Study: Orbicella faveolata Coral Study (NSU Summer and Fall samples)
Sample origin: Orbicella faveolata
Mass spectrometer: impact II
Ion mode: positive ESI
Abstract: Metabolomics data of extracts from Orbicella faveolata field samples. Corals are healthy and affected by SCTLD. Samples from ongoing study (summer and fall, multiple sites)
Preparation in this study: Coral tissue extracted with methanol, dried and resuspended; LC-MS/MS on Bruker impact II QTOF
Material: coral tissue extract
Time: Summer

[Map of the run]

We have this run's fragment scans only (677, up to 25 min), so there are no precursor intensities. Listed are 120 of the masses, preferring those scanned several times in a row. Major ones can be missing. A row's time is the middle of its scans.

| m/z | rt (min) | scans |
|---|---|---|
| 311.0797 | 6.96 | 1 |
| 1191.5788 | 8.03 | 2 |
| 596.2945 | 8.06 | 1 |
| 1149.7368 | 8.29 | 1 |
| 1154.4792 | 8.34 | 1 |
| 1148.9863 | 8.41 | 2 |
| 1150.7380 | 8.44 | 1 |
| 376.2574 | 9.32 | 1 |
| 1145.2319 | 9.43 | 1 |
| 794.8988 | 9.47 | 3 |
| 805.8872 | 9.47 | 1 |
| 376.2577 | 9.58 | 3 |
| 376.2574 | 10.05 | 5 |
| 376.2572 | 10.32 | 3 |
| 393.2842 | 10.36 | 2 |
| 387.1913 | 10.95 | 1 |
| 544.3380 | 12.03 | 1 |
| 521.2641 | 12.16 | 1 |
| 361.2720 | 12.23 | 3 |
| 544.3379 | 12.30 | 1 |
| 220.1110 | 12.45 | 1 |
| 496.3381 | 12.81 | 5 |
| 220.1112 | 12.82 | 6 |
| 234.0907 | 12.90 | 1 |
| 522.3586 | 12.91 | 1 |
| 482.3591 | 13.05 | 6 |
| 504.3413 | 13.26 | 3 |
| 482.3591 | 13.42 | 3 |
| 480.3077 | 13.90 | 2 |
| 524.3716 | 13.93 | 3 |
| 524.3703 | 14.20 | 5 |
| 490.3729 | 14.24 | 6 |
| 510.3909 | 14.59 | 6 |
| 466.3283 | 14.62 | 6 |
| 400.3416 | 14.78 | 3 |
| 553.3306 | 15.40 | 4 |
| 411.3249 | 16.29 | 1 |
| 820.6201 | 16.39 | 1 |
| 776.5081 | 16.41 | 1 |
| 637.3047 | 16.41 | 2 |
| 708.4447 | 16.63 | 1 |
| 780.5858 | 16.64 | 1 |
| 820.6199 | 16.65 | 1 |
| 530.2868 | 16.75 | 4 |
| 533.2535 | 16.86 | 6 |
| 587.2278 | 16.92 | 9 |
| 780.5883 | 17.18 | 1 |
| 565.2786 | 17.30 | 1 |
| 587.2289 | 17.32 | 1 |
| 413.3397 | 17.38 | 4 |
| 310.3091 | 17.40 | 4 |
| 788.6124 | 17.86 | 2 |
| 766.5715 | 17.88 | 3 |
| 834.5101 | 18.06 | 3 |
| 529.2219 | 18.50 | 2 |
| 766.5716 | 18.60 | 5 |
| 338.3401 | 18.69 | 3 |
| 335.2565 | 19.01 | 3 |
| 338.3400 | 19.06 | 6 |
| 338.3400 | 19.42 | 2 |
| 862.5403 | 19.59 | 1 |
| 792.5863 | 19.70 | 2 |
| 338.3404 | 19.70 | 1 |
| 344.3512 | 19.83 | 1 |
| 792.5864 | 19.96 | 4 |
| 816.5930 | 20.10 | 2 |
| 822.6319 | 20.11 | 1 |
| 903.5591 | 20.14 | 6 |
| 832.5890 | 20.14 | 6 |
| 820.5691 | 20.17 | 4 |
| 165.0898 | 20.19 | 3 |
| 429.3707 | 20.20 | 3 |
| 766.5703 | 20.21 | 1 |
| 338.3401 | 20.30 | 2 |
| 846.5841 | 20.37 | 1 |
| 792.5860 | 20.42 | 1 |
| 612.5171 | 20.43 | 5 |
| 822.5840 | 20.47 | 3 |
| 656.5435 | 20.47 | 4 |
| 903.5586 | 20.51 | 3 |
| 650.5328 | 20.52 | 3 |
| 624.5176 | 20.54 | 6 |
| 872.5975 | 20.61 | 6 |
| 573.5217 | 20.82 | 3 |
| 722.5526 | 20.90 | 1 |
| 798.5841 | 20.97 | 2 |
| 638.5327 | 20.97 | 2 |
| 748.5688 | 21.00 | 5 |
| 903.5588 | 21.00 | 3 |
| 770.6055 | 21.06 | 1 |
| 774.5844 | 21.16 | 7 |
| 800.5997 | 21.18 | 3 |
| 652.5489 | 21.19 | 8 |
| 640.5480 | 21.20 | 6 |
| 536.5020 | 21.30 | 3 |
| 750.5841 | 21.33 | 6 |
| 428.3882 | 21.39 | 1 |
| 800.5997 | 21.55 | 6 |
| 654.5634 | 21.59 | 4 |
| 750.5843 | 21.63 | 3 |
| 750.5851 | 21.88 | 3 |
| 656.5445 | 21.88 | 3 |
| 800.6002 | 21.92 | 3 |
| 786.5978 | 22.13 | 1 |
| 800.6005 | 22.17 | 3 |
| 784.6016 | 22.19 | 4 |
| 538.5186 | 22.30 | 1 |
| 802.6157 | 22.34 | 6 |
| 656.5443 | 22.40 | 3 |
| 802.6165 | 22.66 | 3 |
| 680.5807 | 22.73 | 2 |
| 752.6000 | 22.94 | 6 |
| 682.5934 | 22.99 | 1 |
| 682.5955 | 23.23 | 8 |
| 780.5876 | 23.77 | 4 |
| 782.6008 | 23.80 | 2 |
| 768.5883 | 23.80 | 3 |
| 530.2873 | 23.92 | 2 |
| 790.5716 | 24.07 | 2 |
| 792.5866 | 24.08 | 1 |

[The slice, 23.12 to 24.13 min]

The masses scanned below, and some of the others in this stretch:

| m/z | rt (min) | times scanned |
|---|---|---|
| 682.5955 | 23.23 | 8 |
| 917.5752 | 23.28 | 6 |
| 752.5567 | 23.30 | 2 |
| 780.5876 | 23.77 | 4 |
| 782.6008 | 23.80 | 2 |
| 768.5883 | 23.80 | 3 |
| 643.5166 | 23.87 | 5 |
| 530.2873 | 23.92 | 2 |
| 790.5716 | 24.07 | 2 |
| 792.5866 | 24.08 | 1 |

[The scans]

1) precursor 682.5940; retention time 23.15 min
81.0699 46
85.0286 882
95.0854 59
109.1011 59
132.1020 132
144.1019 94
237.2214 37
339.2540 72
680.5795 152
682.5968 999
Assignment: Ranked ion formulas (unconfirmed): C41H80NO6+, score 0.71. Under C41H80NO6+: peaks explained: 339.2540 C20H35O4+, 237.2214 C16H29O+, 109.1011 C8H13+, 95.0854 C7H11+, 85.0286 C4H5O2+, 81.0699 C6H9+. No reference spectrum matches.

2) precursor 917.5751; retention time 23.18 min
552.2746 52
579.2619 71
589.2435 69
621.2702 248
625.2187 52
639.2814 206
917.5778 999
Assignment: Tentative composition C56H77N4O7+.
Assigned peaks: 552.2746: C35H38NO5+; 579.2619: C34H35N4O5+; 589.2435: C35H33N4O5+; 621.2702: C36H37N4O6+; 639.2814: C36H39N4O7+; 917.5778: C56H77N4O7+ (precursor)

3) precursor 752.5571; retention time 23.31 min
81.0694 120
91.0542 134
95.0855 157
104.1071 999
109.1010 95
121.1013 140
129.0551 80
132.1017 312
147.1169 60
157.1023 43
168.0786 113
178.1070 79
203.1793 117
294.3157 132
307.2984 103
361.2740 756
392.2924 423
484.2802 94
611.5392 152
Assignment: Probably PE O-38:5, C43H78NO7P, as [M+H]+.
Assigned peaks: 81.0694: C6H9+; 91.0542: C7H7+; 95.0855: C7H11+; 104.1071: C5H14NO+; 109.1010: C8H13+; 121.1013: C9H13+; 129.0551: C6H9O3+; 132.1017: C6H14NO2+; 147.1169: C11H15+; 168.0786: C5H15NO3P+; 178.1070: C7H16NO4+; 203.1793: C15H23+; 294.3157: C20H40N+; 307.2984: C21H39O+; 361.2740: C23H37O3+; 484.2802: C25H43NO6P+; 611.5392: C41H71O3+ loss of C2H8NO4P

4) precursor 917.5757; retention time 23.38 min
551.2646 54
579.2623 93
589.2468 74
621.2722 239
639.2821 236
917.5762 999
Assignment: Tentative composition C56H77N4O7+.
Assigned peaks: 551.2646: C33H35N4O4+; 579.2623: C34H35N4O5+; 589.2468: C35H33N4O5+; 621.2722: C36H37N4O6+; 639.2821: C36H39N4O7+; 917.5762: C56H77N4O7+ (precursor)

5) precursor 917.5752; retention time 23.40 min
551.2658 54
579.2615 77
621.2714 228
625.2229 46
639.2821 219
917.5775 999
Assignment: Tentatively C=Cc1c(C)c2cc3nc(c4c5nc(cc6[nH]c(cc1[nH]2)c(C)c6CC)C(C)=C5C(=O)OC4(OC)C(=O)OC)C(CCC(=O)OCC=C(C)CCCC(C)CCCC(C)CCCC(C)C)C3C or a related isomer (C56H76N4O7, [M+H]+). A better scan would help confirm this.
Assigned peaks: 551.2658: C33H35N4O4+; 579.2615: C34H35N4O5+; 621.2714: C36H37N4O6+; 639.2821: C36H39N4O7+; 917.5775: C56H77N4O7+ (precursor)

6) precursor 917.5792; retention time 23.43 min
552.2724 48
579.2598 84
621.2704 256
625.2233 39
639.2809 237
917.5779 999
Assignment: Tentative composition C56H77N4O7+. A better scan would help confirm this.
Assigned peaks: 579.2598: C34H35N4O5+; 621.2704: C36H37N4O6+; 639.2809: C36H39N4O7+; 917.5779: C56H77N4O7+ (precursor)
Possible structures for C56H76N4O7 [M+H]+ (probability): C=Cc1c(C)c2cc3nc(c4c5nc(cc6[nH]c(cc1[nH]2)c(C)c6CC)C(C)=C5C(=O)OC4(OC)C(=O)OC)C(CCC(=O)OCC=C(C)CCCC(C)CCCC(C)CCCC(C)C)C3C 26%; C=Cc1c2[nH]c(c1C)C=C1N=C(C(=C(O)C(=O)OC)C3=NC(=CC4=NC(=C2)C(C)=C4CC)C(C)=C3C(=O)OC)C(CCC(=O)OCC=C(C)CCCC(C)CCCC(C)CCCC(C)C)C1C 17%; other 57%

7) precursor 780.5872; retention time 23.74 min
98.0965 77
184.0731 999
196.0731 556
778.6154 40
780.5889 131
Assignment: Tentative composition C45H83NO7P+.
Assigned peaks: 98.0965: C6H12N+; 196.0731: C6H15NO4P+; 780.5889: C45H83NO7P+ (precursor)

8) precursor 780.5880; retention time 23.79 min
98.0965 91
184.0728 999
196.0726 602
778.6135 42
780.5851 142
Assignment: Tentative composition C45H83NO7P+.
Assigned peaks: 98.0965: C6H12N+; 196.0726: C6H15NO4P+; 780.5851: C45H83NO7P+ (precursor)

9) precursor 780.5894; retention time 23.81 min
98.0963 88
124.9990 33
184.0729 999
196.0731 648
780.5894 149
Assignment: Tentative composition C45H83NO7P+.
Assigned peaks: 98.0963: C6H12N+; 196.0731: C6H15NO4P+; 780.5894: C45H83NO7P+ (precursor)

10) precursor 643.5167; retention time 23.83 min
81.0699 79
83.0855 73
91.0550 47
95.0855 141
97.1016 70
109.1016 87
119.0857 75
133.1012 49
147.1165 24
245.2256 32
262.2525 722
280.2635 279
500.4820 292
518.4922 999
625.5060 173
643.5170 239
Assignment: Ion C36H72N2O5P+, likely [M+H]+ of C36H71N2O5P; structure open.
Assigned peaks: 81.0699: C6H9+; 83.0855: C6H11+; 91.0550: C7H7+; 95.0855: C7H11+; 97.1016: C7H13+; 109.1016: C8H13+; 119.0857: C9H11+; 133.1012: C10H13+; 262.2525: C18H32N+; 280.2635: C18H34NO+; 500.4820: C34H62NO+; 518.4922: C34H64NO2+ loss of C2H8NO3P; 625.5060: C36H70N2O4P+ loss of H2O; 643.5170: C36H72N2O5P+ (precursor)
Possible structures for C36H71N2O5P [M+H]+ (probability): CCCCCCCCCC=CCCC=CC(O)C(COP(=O)(O)CCN)NC(=O)CCCCCCCCCCCCCCC 35%; other 65%

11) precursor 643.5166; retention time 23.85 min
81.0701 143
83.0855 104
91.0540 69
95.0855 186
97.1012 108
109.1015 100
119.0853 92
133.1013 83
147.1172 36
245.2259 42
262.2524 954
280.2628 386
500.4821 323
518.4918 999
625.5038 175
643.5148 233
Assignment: Ion C36H72N2O5P+, likely [M+H]+ of C36H71N2O5P; structure open.
Assigned peaks: 81.0701: C6H9+; 83.0855: C6H11+; 91.0540: C7H7+; 95.0855: C7H11+; 97.1012: C7H13+; 109.1015: C8H13+; 119.0853: C9H11+; 133.1013: C10H13+; 245.2259: C18H29+; 262.2524: C18H32N+; 280.2628: C18H34NO+; 500.4821: C34H62NO+; 518.4918: C34H64NO2+ loss of C2H8NO3P; 625.5038: C36H70N2O4P+ loss of H2O; 643.5148: C36H72N2O5P+ (precursor)
Possible structures for C36H71N2O5P [M+H]+ (probability): CCCCCCCCCC=CCCC=CC(O)C(COP(=O)(O)CCN)NC(=O)CCCCCCCCCCCCCCC 35%; other 65%

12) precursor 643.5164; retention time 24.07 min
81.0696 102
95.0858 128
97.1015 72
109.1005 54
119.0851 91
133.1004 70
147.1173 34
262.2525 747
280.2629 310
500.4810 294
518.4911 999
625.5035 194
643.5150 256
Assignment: Ion C36H72N2O5P+, likely [M+H]+ of C36H71N2O5P; structure open.
Assigned peaks: 81.0696: C6H9+; 95.0858: C7H11+; 97.1015: C7H13+; 109.1005: C8H13+; 119.0851: C9H11+; 133.1004: C10H13+; 262.2525: C18H32N+; 280.2629: C18H34NO+; 500.4810: C34H62NO+; 518.4911: C34H64NO2+ loss of C2H8NO3P; 625.5035: C36H70N2O4P+ loss of H2O; 643.5150: C36H72N2O5P+ (precursor)
Possible structures for C36H71N2O5P [M+H]+ (probability): CCCCCCCCCC=CCCC=CC(O)C(COP(=O)(O)CCN)NC(=O)CCCCCCCCCCCCCCC 35%; other 65%

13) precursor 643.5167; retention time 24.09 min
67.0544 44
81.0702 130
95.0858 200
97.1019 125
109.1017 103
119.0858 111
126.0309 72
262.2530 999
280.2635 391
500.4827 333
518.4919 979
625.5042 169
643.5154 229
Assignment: Ion C36H72N2O5P+, likely [M+H]+ of C36H71N2O5P; structure open.
Assigned peaks: 67.0544: C5H7+; 81.0702: C6H9+; 95.0858: C7H11+; 97.1019: C7H13+; 109.1017: C8H13+; 119.0858: C9H11+; 126.0309: C2H9NO3P+; 262.2530: C18H32N+; 280.2635: C18H34NO+; 500.4827: C34H62NO+; 518.4919: C34H64NO2+ loss of C2H8NO3P; 625.5042: C36H70N2O4P+ loss of H2O; 643.5154: C36H72N2O5P+ (precursor)
Possible structures for C36H71N2O5P [M+H]+ (probability): CCCCCCCCCC=CCCC=CC(O)C(COP(=O)(O)CCN)NC(=O)CCCCCCCCCCCCCCC 35%; other 65%

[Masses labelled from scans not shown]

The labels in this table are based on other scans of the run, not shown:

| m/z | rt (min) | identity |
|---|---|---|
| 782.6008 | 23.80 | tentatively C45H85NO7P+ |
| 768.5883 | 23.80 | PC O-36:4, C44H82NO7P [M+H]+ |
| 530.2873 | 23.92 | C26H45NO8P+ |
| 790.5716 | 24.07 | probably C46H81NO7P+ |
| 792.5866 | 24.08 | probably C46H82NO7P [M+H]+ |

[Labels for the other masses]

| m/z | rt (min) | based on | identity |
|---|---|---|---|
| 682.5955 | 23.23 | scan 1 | not assigned |
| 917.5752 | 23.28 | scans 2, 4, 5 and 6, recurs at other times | tentatively C=Cc1c(C)c2cc3nc(c4c5nc(cc6[nH]c(cc1[nH]2)c(C)c6CC)C(C)=C5C(=O)OC4(OC)C(=O)OC)C(CCC(=O)OCC=C(C)CCCC(C)CCCC(C)CCCC(C)C)C3C or an isomer, C56H76N4O7 [M+H]+ (perhaps background, or a peak's tail) |
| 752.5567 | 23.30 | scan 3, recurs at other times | likely PE O-38:5, C43H78NO7P [M+H]+ (perhaps background, or a peak's tail) |
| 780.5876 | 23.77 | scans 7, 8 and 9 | tentatively C45H83NO7P+ |
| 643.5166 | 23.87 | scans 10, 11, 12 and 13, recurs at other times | probably C36H71N2O5P [M+H]+ (perhaps background, or a peak's tail) |